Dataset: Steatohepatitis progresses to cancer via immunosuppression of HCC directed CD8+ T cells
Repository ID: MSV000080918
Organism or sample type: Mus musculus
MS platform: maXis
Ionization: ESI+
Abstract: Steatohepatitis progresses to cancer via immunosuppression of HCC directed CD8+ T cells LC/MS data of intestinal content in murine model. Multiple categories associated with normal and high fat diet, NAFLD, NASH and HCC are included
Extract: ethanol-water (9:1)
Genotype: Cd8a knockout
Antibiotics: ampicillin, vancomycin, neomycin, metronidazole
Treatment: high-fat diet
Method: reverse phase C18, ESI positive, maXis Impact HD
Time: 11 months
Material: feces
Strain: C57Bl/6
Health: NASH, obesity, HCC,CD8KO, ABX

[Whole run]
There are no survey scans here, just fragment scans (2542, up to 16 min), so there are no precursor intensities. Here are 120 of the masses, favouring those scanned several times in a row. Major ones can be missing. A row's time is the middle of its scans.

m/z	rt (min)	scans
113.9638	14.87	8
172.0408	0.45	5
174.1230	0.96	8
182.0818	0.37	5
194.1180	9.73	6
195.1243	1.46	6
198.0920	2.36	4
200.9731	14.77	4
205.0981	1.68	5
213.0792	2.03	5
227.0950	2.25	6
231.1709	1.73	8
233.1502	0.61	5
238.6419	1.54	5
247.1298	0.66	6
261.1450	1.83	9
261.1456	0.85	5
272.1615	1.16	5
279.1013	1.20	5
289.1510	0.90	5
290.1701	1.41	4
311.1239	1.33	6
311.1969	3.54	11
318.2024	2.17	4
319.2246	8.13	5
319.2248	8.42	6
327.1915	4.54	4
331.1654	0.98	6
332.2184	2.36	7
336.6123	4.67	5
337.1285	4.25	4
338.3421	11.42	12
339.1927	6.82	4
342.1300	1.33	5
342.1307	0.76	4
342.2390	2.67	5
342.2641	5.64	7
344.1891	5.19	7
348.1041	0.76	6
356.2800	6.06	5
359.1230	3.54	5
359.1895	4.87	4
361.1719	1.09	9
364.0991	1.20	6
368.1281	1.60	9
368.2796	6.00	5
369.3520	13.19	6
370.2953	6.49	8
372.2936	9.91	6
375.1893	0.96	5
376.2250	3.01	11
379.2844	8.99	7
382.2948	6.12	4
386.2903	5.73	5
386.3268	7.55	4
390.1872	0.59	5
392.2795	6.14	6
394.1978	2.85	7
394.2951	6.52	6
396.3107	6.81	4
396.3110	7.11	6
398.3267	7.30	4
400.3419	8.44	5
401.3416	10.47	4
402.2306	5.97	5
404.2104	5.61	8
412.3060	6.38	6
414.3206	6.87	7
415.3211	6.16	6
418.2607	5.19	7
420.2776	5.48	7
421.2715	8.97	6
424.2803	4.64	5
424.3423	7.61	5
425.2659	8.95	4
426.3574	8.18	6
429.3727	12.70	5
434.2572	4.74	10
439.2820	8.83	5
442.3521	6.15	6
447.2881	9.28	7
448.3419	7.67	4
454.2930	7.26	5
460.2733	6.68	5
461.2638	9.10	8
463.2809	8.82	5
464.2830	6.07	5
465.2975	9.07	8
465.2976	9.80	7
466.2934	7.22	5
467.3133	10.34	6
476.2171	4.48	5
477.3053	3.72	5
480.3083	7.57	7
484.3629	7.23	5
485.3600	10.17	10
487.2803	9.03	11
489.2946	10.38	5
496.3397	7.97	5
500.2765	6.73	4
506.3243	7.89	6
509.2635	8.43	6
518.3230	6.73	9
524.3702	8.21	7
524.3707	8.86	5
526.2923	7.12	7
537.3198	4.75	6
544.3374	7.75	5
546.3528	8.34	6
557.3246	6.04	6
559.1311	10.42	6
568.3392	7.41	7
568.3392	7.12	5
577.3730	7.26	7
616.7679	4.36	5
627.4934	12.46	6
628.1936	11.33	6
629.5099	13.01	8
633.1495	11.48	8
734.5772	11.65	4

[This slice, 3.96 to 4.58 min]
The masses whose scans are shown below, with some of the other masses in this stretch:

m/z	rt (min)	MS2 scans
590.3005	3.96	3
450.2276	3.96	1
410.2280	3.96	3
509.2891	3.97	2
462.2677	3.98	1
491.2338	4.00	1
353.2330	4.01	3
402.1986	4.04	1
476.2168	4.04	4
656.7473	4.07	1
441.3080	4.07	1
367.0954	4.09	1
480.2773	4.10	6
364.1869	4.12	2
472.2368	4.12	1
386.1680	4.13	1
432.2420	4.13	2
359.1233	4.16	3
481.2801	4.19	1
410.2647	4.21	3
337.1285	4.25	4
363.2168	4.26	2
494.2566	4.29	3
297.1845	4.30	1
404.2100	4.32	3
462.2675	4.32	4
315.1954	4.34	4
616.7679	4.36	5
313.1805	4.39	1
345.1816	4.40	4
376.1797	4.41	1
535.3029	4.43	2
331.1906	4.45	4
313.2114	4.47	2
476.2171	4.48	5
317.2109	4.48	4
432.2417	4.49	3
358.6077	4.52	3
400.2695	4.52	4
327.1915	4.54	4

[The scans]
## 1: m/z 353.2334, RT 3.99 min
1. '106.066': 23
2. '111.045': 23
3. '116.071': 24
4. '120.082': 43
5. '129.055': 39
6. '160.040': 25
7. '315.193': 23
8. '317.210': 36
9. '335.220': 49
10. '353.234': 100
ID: Losses from the precursor: 2 H2O to 317.210. Fragments with one fitting formula: 116.071 C5H10NO2+, 111.045 C6H7O2+.

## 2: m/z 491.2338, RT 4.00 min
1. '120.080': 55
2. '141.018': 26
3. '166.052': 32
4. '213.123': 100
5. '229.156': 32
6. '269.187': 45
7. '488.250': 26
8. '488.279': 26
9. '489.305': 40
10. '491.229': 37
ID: Ion formula probably C24H35N4O5S+. The call may need more than this one scan. Confidence 0.54.
Peak formulas, by exact mass: 120.080 C8H10N+ | 141.018 C6H5O4+ | 166.052 C5H12NO3S+ | 213.123 C10H17N2O3+ | 229.156 C11H21N2O3+ | 491.229 C24H35N4O5S+ (precursor)

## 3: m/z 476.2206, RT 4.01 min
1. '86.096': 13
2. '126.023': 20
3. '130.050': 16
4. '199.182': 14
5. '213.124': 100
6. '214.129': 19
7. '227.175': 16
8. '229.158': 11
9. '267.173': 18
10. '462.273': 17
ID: Fragments with one fitting formula: 86.096 C5H12N+.

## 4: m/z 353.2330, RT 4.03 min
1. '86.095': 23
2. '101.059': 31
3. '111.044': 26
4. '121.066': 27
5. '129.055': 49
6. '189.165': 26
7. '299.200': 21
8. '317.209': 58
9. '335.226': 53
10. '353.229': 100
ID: Losses from the precursor: 2 H2O to 317.209, 3 H2O to 299.200. Fragments with one fitting formula: 86.095 C5H12N+. Possible markers: 86.095 (leucine or isoleucine immonium).

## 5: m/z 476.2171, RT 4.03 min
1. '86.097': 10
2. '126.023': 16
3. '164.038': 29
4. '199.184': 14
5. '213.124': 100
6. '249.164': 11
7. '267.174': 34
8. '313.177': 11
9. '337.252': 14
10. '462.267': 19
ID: Fragments with one fitting formula: 86.097 C5H12N+.

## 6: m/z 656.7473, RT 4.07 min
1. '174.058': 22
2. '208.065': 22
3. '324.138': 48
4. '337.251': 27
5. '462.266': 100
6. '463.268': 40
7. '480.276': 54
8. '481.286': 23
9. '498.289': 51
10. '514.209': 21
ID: Unassigned.

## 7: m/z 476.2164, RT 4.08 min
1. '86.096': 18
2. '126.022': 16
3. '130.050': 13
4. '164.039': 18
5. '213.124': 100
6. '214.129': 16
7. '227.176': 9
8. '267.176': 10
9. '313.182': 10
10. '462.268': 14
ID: Fragments with one fitting formula: 86.096 C5H12N+. Possible markers: 86.096 (leucine or isoleucine immonium).

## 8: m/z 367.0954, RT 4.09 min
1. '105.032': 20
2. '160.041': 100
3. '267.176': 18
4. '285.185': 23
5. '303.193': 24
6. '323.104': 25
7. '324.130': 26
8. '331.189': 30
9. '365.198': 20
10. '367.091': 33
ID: Ion formula probably C16H19N2O6S+. The call may need more than this one scan.

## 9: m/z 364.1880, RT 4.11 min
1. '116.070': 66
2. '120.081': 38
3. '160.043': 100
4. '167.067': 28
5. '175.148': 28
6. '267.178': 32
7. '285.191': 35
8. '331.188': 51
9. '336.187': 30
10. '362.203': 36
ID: Fragments with one fitting formula: 120.081 C8H10N+, 116.070 C5H10NO2+. Possible markers: 120.081 (phenylalanine immonium).

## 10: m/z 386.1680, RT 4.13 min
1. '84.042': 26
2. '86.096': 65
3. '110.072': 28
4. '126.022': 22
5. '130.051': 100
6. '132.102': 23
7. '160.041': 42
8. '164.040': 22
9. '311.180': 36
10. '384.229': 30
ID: Fragments with one fitting formula: 86.096 C5H12N+. Possible markers: 86.096 (leucine or isoleucine immonium).

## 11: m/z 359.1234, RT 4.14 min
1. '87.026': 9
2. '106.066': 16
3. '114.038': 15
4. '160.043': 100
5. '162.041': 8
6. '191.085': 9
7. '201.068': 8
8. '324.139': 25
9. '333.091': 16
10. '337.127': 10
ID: Fragments with one fitting formula: 106.066 C7H8N+.

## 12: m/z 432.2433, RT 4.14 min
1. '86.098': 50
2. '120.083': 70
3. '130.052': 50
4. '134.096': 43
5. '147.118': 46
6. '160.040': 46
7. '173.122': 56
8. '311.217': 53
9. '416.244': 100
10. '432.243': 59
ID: Ion formula probably C21H35N3NaO5+. A better scan would help confirm this. Confidence 0.60.
Peak formulas, by exact mass: 86.098 C5H12N+ | 134.096 C9H12N+ | 147.118 C11H15+ | 160.040 C9H6NO2+ | 311.217 C16H32NaO4+ (C5H3N3O lost) | 432.243 C21H35N3NaO5+ (precursor)

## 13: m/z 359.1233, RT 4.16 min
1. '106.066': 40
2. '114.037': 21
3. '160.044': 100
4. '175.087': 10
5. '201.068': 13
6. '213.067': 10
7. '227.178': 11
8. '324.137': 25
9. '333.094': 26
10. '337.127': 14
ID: Fragments with one fitting formula: 106.066 C7H8N+.

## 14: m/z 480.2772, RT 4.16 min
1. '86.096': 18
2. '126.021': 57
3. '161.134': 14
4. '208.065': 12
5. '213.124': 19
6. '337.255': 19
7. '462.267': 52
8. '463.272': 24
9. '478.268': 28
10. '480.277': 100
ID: C26H42NO5S+; most likely C26H45NO7S as [M+H-2H2O]+. No structure assigned. Confidence 0.84. Likely class: Steroids and steroid derivatives.
Peak formulas, by exact mass: 86.096 C5H12N+ | 126.021 C2H8NO3S+ | 161.134 C12H17+ | 208.065 C7H14NO4S+ | 462.267 C26H40NO4S+ (H2O lost) | 480.277 C26H42NO5S+ (precursor)

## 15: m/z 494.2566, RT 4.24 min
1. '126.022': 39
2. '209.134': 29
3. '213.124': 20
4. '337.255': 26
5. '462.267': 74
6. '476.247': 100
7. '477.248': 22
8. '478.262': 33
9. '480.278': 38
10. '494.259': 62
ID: Ion formula probably C26H40NO6S+. Confidence 0.82. Likely class: Steroids and steroid derivatives.
Peak formulas, by exact mass: 126.022 C2H8NO3S+ | 476.247 C26H38NO5S+ (H2O lost) | 494.259 C26H40NO6S+ (precursor)

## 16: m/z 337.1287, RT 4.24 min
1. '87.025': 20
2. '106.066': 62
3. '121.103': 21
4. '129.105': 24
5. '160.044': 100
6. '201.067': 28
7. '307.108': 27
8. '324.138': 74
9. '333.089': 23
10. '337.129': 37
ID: Fragments with one fitting formula: 106.066 C7H8N+.

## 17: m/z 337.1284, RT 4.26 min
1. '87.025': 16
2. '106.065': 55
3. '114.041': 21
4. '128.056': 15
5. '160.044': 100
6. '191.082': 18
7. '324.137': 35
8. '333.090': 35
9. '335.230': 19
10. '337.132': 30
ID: Unknown.

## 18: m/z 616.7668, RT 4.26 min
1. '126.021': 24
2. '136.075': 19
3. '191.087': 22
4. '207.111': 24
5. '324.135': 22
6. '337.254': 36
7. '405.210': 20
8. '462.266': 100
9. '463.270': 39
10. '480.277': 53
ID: No confident match or formula.

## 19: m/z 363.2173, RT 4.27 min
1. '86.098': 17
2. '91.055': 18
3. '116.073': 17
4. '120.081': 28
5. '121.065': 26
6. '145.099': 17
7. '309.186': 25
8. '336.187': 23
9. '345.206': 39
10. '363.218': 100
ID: Losses from the precursor: H2O to 345.206, 3 H2O to 309.186. Fragments with one fitting formula: 120.081 C8H10N+, 86.098 C5H12N+. Possible markers: 120.081 (phenylalanine immonium), 86.098 (leucine or isoleucine immonium).

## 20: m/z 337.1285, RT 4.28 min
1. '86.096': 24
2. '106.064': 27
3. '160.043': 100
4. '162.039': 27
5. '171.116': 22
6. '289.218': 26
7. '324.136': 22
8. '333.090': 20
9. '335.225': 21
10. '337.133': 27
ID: Fragments with one fitting formula: 86.096 C5H12N+. Possible markers: 86.096 (leucine or isoleucine immonium).

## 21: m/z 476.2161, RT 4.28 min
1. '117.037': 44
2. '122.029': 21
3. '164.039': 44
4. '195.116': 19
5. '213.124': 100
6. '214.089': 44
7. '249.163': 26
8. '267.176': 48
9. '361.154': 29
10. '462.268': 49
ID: Unknown.

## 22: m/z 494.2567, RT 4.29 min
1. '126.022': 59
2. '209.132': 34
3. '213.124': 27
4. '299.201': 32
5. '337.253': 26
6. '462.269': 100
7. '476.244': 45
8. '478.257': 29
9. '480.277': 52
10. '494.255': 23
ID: Ion formula probably C26H40NO6S+. Confidence 0.65.
Peak formulas, by exact mass: 126.022 C2H8NO3S+ | 209.132 C16H17+ | 476.244 C26H38NO5S+ (H2O lost) | 494.255 C26H40NO6S+ (precursor)

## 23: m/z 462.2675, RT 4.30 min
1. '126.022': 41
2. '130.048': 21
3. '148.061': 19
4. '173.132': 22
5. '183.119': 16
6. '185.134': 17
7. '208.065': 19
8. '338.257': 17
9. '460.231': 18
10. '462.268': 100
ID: Ion formula probably C26H40NO4S+. A better scan would help confirm this. Confidence 0.84.
Peak formulas, by exact mass: 126.022 C2H8NO3S+ | 130.048 C5H8NO3+ | 148.061 C5H10NO4+ | 173.132 C13H17+ | 183.119 C11H19S+ | 208.065 C7H14NO4S+ | 462.268 C26H40NO4S+ (precursor)

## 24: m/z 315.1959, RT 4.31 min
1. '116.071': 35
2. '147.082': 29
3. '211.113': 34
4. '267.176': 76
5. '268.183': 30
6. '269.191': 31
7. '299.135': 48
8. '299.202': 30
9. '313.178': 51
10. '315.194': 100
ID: Losses from the precursor: CH2O2 to 269.191.

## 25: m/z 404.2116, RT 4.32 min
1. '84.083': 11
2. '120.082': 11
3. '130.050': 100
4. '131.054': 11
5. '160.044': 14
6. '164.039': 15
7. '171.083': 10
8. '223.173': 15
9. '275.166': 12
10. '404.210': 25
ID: Losses from the precursor: C5H7NO3 to 275.166.

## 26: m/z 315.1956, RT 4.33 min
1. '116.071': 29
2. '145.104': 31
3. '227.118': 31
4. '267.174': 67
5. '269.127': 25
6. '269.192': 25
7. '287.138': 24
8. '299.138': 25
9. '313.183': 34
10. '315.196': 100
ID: Losses from the precursor: CH2O2 to 269.192.

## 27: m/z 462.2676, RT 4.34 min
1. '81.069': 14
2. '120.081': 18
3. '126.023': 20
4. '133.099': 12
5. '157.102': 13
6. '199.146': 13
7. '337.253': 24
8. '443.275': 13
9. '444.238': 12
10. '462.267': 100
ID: Ion formula probably C26H40NO4S+. A better scan would help confirm this. Confidence 0.88.
Peak formulas, by exact mass: 81.069 C6H9+ | 120.081 C8H10N+ | 126.023 C2H8NO3S+ | 157.102 C12H13+ | 199.146 C15H19+ | 462.267 C26H40NO4S+ (precursor)

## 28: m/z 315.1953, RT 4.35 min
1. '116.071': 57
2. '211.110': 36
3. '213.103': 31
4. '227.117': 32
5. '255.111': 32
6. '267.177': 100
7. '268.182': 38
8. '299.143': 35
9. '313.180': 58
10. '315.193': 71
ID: Composition C20H27O3+; not identified further.

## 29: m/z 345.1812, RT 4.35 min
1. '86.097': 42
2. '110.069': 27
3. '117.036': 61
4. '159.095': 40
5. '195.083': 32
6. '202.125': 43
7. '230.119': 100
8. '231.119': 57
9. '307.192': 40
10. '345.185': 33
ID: Ion formula probably C19H25N2O4+. A better scan would help confirm this.

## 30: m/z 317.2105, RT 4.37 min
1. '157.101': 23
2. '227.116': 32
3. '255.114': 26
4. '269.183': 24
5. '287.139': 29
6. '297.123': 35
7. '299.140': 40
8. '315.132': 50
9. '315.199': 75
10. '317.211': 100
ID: Ion formula probably C20H29O3+. Some main peaks are unassigned, so the spectrum may be mixed.

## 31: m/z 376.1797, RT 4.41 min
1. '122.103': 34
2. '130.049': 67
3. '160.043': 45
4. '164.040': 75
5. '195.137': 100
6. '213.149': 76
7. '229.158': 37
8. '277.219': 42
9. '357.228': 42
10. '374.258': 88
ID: Not annotated.

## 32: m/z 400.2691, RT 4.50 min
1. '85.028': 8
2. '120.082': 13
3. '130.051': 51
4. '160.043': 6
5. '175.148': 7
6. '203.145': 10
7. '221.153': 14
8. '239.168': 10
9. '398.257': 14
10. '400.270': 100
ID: Ion formula probably C21H38NO6+. A better scan would help confirm this. Confidence 0.81.
Peak formulas, by exact mass: 85.028 C4H5O2+ | 120.082 C8H10N+ | 130.051 C5H8NO3+ | 175.148 C13H19+ | 203.145 C14H19O+ | 221.153 C14H21O2+ (C7H17NO4 lost) | 400.270 C21H38NO6+ (precursor)

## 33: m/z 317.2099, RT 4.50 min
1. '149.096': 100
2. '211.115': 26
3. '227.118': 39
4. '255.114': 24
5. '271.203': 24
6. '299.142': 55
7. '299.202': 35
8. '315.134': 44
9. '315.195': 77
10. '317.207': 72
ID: C20H29O3+; most likely C20H28O3 as [M+H]+. No structure assigned.

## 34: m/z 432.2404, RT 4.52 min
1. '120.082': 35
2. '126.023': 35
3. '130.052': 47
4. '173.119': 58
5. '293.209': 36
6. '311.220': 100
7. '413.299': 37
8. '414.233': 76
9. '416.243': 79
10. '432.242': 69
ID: Losses from the precursor: H2O to 414.233. Formula candidates: C21H38NO6S+, score 0.57. If right, neutral C21H37NO6S, [M+H]+. Under C21H38NO6S+: fragment formulas: 414.233 C21H36NO5S+, 311.220 C18H31O4+, 293.209 C18H29O3+, 130.052 C5H8NO3+, 126.023 C2H8NO3S+, 120.082 C8H10N+.

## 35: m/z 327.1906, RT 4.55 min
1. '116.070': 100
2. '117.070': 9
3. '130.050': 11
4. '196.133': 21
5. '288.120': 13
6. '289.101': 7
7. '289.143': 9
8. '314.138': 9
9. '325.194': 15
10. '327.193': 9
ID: C16H27N2O5+; most likely C16H26N2O5 as [M+H]+. No structure assigned. Confidence 0.82.
Peak formulas, by exact mass: 116.070 C5H10NO2+ | 117.070 C9H9+ | 130.050 C5H8NO3+ (C11H19NO2 lost) | 196.133 C11H18NO2+ (C5H9NO3 lost) | 327.193 C16H27N2O5+ (precursor)

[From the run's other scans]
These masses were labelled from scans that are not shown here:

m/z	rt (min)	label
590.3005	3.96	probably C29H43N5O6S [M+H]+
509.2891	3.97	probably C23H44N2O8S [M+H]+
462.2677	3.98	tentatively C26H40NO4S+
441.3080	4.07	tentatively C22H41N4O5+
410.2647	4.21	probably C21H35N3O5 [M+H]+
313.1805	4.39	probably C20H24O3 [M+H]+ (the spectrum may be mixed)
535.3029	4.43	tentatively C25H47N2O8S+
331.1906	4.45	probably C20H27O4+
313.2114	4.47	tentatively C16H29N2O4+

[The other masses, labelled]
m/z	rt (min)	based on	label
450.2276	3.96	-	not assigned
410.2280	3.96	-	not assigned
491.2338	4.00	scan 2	tentatively C24H35N4O5S+
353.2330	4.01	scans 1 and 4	not assigned
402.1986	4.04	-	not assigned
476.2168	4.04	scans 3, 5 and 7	not assigned
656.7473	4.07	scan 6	not assigned
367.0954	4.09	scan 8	tentatively C16H19N2O6S+
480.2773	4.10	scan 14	probably C26H45NO7S [M+H-2H2O]+
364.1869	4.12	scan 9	not assigned
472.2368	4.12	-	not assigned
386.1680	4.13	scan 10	not assigned
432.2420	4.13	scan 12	tentatively C21H35N3NaO5+
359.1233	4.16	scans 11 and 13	not assigned
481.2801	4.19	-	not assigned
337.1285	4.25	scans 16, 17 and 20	not assigned
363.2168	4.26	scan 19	not assigned
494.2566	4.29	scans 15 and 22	tentatively C26H40NO6S+
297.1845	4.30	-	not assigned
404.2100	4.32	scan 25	not assigned
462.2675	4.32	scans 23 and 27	tentatively C26H40NO4S+
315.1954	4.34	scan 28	probably C20H27O3+
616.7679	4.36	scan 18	not assigned
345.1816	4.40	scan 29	tentatively C19H25N2O4+
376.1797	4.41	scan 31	not assigned
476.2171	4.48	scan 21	not assigned
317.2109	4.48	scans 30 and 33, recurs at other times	probably C20H28O3 [M+H]+ (perhaps background, or a peak's tail)
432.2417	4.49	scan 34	not assigned
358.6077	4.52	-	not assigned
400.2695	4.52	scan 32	tentatively C21H38NO6+
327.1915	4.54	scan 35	probably C16H26N2O5 [M+H]+